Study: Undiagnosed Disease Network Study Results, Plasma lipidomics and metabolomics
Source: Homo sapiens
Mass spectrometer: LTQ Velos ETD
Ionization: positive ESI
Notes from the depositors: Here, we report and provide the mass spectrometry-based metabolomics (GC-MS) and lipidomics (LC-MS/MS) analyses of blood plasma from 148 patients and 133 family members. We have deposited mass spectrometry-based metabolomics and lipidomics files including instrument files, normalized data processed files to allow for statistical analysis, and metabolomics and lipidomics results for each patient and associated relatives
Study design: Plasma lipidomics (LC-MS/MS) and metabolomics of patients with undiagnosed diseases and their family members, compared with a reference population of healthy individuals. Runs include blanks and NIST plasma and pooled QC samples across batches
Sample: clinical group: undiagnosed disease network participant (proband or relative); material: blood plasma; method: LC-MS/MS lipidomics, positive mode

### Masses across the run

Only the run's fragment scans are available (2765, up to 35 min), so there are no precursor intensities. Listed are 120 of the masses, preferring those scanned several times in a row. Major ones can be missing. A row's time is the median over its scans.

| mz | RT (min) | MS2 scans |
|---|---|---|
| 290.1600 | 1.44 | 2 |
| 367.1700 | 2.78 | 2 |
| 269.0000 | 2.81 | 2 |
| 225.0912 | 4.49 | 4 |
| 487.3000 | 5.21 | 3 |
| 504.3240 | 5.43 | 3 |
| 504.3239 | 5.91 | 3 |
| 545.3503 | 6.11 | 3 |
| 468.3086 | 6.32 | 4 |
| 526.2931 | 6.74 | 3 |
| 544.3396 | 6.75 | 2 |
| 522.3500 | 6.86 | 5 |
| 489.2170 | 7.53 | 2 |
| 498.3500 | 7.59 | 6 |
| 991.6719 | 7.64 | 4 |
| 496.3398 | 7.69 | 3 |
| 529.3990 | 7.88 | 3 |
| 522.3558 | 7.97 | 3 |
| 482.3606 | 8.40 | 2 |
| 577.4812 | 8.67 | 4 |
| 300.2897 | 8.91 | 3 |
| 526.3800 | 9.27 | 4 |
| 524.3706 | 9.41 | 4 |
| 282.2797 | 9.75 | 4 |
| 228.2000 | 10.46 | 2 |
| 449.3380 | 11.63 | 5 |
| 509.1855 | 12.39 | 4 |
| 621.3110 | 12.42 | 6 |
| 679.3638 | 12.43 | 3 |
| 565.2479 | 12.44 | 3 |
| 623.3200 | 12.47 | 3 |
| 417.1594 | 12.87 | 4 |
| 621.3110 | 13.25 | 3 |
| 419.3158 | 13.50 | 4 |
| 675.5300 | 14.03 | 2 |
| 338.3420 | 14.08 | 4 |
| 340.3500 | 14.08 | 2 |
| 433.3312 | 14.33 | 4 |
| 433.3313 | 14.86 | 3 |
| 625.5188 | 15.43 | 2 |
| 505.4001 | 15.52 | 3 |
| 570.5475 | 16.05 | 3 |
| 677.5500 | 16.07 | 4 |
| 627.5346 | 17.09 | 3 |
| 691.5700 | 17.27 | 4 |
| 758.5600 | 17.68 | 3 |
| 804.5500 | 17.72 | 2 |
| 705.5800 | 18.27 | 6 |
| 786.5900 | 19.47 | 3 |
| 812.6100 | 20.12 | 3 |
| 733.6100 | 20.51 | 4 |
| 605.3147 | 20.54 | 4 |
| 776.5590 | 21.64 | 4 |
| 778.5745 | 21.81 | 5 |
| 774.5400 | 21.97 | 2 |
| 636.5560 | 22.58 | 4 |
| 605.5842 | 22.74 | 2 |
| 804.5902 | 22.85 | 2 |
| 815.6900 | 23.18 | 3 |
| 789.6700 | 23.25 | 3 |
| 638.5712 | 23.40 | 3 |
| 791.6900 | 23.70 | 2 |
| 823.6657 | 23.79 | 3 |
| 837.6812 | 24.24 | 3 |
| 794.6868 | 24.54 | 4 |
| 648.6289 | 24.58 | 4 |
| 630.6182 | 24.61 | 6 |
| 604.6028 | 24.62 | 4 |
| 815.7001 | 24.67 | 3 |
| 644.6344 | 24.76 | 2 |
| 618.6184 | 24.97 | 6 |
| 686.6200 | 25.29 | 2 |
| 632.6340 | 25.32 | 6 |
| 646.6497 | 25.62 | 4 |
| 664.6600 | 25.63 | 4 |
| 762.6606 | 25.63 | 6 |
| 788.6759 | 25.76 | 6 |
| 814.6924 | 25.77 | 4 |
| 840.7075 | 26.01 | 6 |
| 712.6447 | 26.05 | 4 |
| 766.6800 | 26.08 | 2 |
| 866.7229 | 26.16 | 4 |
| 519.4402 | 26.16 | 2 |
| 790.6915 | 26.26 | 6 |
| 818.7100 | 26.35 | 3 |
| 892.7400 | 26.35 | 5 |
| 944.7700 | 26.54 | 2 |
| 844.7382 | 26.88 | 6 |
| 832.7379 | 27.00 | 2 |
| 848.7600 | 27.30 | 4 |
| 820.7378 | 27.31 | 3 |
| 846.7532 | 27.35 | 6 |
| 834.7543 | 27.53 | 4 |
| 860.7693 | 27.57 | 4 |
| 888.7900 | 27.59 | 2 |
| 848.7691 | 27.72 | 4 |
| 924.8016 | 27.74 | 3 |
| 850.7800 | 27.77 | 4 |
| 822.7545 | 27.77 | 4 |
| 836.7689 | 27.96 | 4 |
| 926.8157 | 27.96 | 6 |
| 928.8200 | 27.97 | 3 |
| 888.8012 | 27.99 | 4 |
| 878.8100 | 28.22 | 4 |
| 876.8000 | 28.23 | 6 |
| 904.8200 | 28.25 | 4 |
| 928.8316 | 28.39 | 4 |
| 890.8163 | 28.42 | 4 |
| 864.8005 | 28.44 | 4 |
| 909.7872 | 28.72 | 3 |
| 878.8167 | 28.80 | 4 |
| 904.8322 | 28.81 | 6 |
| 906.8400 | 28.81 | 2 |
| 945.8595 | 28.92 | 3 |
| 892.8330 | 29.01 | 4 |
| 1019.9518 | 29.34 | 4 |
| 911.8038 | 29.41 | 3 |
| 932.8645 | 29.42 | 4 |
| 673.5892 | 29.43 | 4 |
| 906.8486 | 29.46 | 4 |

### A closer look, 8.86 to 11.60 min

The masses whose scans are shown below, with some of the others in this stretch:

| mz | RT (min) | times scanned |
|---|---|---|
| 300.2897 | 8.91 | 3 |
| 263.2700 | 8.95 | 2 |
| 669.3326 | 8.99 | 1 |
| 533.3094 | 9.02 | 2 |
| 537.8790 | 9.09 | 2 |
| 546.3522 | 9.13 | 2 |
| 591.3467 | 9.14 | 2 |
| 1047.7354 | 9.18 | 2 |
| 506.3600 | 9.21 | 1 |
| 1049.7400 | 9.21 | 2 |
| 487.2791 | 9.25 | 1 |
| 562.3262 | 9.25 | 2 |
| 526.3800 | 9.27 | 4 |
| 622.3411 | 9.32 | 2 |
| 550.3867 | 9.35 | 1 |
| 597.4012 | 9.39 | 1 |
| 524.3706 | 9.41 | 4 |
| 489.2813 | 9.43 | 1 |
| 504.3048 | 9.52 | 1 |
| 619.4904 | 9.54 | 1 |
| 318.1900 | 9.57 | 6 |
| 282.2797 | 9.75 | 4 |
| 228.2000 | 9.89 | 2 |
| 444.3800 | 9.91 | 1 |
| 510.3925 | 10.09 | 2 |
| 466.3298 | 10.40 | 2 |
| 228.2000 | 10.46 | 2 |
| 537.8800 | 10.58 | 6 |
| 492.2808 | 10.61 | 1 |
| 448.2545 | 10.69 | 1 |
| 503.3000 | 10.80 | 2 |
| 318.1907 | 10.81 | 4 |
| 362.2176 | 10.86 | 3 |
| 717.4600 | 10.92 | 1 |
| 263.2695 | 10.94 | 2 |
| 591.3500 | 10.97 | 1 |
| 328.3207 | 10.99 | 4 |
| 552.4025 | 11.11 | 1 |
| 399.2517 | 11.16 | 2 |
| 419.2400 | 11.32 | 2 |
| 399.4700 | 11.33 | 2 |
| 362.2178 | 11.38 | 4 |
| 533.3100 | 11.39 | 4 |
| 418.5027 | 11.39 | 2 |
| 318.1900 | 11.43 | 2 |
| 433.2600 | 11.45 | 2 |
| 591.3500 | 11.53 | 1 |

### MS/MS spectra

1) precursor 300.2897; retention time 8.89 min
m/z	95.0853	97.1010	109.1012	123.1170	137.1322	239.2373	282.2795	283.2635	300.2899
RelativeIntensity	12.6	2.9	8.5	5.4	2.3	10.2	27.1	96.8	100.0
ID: Losses from the precursor: NH3 to 283.2635, H2O to 282.2795. Assigned product ions: 283.2635 C18H35O2+, 282.2795 C18H36NO+, 239.2373 C16H31O+, 123.1170 C9H15+, 109.1012 C8H13+, 95.0853 C7H11+. [M+H]+ of C18H37NO2; probably Palmitoylethanolamide, CCCCCCCCCCCCCCCC(=O)NCCO or a near isomer.

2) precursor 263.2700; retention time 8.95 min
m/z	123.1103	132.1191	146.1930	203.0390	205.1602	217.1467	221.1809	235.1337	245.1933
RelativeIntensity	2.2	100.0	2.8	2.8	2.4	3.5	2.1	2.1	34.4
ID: Best ion formula, uncertain: C14H35N2O2+. A better scan would help confirm this. Much of the strong signal is not assigned to this ion.

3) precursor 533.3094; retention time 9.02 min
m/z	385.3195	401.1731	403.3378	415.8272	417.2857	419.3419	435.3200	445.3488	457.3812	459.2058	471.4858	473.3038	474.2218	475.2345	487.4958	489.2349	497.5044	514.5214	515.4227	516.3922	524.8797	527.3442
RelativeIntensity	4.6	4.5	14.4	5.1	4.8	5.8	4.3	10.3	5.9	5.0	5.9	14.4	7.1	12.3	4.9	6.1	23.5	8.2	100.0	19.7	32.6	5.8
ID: Best ion formula, uncertain: C30H45O8+. A better scan would help confirm this.

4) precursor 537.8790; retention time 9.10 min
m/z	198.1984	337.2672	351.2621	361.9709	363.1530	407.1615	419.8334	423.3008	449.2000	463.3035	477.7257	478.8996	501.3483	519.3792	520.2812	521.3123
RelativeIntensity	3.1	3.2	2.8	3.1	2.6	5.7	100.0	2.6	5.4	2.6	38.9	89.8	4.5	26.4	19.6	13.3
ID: Likely inorganic or metal-containing ion. A better scan would help confirm this.

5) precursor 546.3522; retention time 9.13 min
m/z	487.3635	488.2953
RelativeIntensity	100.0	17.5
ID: Ion formula C26H54NNaO7P+; adduct and structure open. A better scan would help confirm this.

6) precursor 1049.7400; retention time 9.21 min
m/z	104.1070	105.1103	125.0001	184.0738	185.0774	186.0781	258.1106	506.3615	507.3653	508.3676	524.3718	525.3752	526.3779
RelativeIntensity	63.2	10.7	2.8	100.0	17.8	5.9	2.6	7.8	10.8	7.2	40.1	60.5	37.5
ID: Ion formula C52H109N2O14P2+; adduct and structure open. The selected precursor is its M+2 isotope peak.

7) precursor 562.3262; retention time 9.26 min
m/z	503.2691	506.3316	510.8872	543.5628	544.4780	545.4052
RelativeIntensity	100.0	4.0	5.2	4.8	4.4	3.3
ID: Ion formula C26H54KNO7P+; adduct and structure open. A better scan would help confirm this. Much of the strong signal is not assigned to this ion.

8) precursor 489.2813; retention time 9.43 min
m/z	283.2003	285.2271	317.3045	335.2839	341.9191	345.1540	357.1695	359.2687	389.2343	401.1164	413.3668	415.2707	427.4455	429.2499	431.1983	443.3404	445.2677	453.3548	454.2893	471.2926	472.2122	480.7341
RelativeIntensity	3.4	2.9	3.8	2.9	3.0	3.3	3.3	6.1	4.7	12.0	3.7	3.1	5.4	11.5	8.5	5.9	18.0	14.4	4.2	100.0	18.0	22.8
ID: Best ion formula, uncertain: C26H42NaO7+. A better scan would help confirm this.

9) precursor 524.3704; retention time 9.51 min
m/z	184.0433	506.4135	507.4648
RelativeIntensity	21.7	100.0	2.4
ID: Ion formula C26H55NO7P+; adduct and structure open. Much of the strong signal is not assigned to this ion.

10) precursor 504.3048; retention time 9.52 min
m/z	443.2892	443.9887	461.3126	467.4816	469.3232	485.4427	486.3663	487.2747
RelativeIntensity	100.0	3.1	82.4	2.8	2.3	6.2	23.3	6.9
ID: Best ion formula, uncertain: C23H48NNaO7P+. A better scan would help confirm this.

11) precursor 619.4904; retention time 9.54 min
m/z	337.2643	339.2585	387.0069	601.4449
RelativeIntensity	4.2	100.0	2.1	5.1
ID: Best ion formula, uncertain: C36H68NaO6+. A better scan would help confirm this.

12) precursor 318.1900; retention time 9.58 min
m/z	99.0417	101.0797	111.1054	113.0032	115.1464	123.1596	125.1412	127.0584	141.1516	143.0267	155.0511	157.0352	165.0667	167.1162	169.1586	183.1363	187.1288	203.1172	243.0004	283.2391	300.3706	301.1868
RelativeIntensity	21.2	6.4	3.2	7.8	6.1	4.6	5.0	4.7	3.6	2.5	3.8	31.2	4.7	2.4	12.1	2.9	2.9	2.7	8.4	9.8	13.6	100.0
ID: Ion formula C15H28NO6+; adduct and structure open. A better scan would help confirm this.

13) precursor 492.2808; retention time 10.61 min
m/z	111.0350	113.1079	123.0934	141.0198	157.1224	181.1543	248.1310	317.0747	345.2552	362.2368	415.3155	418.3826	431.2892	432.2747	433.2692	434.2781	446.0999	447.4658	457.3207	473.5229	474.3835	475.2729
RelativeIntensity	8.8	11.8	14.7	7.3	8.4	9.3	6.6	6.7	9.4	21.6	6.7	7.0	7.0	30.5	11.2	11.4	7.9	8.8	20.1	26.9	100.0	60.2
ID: By mass alone: 157.1224 C9H17O2+, 113.1079 C6H13N2+. Formula: undetermined. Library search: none.

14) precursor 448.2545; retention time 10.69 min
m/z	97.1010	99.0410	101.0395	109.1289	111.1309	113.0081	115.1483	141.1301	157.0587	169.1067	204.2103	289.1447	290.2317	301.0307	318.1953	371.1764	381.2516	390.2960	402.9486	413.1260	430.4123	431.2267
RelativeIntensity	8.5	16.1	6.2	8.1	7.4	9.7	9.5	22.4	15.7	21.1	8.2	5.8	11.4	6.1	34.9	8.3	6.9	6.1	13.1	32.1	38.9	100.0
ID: By mass alone: 115.1483 C8H19+, 97.1010 C7H13+. Formula: undetermined. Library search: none.

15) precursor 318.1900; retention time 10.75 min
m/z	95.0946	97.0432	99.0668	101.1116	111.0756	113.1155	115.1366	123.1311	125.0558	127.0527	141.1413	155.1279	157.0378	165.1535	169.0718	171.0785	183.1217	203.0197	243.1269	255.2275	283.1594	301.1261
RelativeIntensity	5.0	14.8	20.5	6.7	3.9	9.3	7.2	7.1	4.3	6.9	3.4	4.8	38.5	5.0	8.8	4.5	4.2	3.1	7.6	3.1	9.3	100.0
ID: Ion formula C15H28NO6+; adduct and structure open. A better scan would help confirm this.

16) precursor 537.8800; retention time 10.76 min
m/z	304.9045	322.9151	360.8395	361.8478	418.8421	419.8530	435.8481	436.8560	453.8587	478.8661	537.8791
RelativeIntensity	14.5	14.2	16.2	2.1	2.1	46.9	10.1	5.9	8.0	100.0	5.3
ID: Likely inorganic or metal-containing ion.

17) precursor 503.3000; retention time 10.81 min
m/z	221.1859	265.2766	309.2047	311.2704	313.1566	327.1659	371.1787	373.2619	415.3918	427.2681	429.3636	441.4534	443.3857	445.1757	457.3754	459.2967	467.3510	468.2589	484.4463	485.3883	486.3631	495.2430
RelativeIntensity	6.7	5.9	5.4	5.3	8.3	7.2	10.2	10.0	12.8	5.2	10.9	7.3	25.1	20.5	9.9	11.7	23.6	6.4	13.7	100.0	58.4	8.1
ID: Ion formula C29H43O7+; adduct and structure open. A better scan would help confirm this.

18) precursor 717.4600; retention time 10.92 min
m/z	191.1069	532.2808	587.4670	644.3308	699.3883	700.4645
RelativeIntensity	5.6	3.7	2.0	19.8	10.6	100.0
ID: Best ion formula, uncertain: C42H61N4O6+. A better scan would help confirm this. Much of the strong signal is not assigned to this ion.

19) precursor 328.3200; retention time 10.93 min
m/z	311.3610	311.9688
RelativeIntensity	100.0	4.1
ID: Best ion formula, uncertain: C20H42NO2+. Much of the strong signal is not assigned to this ion.

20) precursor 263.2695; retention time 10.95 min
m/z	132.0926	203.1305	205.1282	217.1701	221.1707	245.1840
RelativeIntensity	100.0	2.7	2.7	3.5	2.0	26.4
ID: Best ion formula, uncertain: C14H35N2O2+. A better scan would help confirm this.

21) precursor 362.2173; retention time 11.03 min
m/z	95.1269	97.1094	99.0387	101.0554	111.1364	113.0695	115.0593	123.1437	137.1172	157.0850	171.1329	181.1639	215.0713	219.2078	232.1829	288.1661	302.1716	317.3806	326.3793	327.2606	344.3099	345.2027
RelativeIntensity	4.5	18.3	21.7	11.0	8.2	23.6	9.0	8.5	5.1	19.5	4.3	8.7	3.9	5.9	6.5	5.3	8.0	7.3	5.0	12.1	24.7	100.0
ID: Ion formula C17H32NO7+; adduct and structure open. A better scan would help confirm this.

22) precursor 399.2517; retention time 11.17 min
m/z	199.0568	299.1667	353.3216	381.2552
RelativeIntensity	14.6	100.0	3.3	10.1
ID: Best ion formula, uncertain: C18H40O7P+. A better scan would help confirm this. Much of the strong signal is not assigned to this ion.

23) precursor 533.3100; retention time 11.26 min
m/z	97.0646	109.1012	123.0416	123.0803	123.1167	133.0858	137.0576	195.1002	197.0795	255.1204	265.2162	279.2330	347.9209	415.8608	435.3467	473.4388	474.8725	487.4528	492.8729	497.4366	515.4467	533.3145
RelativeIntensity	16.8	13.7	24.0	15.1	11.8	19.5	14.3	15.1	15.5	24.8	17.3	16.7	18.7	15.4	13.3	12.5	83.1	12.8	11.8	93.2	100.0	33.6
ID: By mass alone: 133.0858 C6H13O3+, 123.1167 C9H15+, 123.0803 C8H11O+, 109.1012 C8H13+, 97.0646 C6H9O+. Possible markers: 133.0858 (polyethylene glycol unit). Formula: undetermined. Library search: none.

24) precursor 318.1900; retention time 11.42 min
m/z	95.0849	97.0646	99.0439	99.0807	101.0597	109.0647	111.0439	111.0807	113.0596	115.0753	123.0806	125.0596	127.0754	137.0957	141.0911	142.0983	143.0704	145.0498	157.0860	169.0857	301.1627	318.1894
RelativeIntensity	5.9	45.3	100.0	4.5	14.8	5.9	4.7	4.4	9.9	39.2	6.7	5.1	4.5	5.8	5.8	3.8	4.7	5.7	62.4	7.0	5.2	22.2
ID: C15H28NO6+; most likely C15H24O6 as [M+NH4]+. No structure assigned.
Structure candidates for C15H24O6 [M+NH4]+, most likely first:
- CC=COC1C(C2COC(C)(C)O2)OC2OC(C)(C)OC21: 0.11
- other: 0.89

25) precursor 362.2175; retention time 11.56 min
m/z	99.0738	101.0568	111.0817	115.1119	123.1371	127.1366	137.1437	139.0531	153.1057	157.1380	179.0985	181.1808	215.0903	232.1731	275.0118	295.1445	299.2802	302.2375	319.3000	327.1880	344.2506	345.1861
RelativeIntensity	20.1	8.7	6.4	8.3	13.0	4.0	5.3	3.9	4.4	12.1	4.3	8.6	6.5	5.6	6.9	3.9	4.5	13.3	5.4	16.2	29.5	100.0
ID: Ion formula C17H32NO7+; adduct and structure open. A better scan would help confirm this.

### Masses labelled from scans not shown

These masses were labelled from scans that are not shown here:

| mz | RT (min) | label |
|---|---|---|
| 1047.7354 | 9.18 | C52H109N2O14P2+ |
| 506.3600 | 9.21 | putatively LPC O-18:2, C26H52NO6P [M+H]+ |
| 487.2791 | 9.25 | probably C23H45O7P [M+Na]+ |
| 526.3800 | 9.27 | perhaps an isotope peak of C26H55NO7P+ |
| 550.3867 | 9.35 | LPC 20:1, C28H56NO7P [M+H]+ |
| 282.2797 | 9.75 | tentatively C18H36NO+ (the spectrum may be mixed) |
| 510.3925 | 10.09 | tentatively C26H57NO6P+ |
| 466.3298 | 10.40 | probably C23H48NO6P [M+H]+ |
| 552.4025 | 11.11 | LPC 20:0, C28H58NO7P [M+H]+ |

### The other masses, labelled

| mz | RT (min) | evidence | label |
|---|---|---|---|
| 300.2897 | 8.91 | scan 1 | likely Palmitoylethanolamide or an isomer, C18H37NO2 [M+H]+ |
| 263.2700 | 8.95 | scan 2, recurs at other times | tentatively C14H35N2O2+ (the spectrum may be mixed) (perhaps background, or a peak's tail) |
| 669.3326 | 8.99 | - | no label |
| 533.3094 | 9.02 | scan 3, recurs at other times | tentatively C30H45O8+ (perhaps background, or a peak's tail) |
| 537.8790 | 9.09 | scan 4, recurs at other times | probably an inorganic or metal-containing ion (perhaps background, or a peak's tail) |
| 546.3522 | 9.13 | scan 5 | probably C26H54NNaO7P+ |
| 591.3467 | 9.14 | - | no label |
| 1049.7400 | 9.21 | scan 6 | perhaps an isotope peak of C52H109N2O14P2+ |
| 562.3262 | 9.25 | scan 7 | probably C26H54KNO7P+ (the spectrum may be mixed) |
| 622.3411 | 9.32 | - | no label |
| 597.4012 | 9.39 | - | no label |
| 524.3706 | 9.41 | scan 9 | probably C26H55NO7P+ (the spectrum may be mixed) |
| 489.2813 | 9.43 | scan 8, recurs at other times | tentatively C26H42NaO7+ (perhaps background, or a peak's tail) |
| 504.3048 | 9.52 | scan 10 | tentatively C23H48NNaO7P+ |
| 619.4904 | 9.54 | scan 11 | tentatively C36H68NaO6+ |
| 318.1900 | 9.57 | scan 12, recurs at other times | probably C15H28NO6+ (perhaps background, or a peak's tail) |
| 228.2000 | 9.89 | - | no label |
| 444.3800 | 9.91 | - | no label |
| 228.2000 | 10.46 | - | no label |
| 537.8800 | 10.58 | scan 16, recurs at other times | probably an inorganic or metal-containing ion (perhaps background, or a peak's tail) |
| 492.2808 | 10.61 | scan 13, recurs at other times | no label (perhaps background, or a peak's tail) |
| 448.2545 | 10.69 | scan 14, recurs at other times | no label (perhaps background, or a peak's tail) |
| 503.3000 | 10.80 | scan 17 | probably C29H43O7+ |
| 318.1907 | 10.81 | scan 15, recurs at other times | probably C15H28NO6+ (perhaps background, or a peak's tail) |
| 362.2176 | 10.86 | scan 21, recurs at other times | probably C17H32NO7+ (perhaps background, or a peak's tail) |
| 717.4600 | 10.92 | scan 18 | tentatively C42H61N4O6+ (the spectrum may be mixed) |
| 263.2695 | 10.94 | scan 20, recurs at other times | tentatively C14H35N2O2+ (perhaps background, or a peak's tail) |
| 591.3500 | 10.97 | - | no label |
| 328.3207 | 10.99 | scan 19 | tentatively C20H42NO2+ (the spectrum may be mixed) |
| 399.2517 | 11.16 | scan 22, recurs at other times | tentatively C18H40O7P+ (the spectrum may be mixed) (perhaps background, or a peak's tail) |
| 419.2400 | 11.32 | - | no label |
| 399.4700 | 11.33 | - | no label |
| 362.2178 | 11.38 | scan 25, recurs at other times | probably C17H32NO7+ (perhaps background, or a peak's tail) |
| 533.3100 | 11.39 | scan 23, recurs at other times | no label (perhaps background, or a peak's tail) |
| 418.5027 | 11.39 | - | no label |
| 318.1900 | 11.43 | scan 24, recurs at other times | probably C15H24O6 [M+NH4]+ (perhaps background, or a peak's tail) |
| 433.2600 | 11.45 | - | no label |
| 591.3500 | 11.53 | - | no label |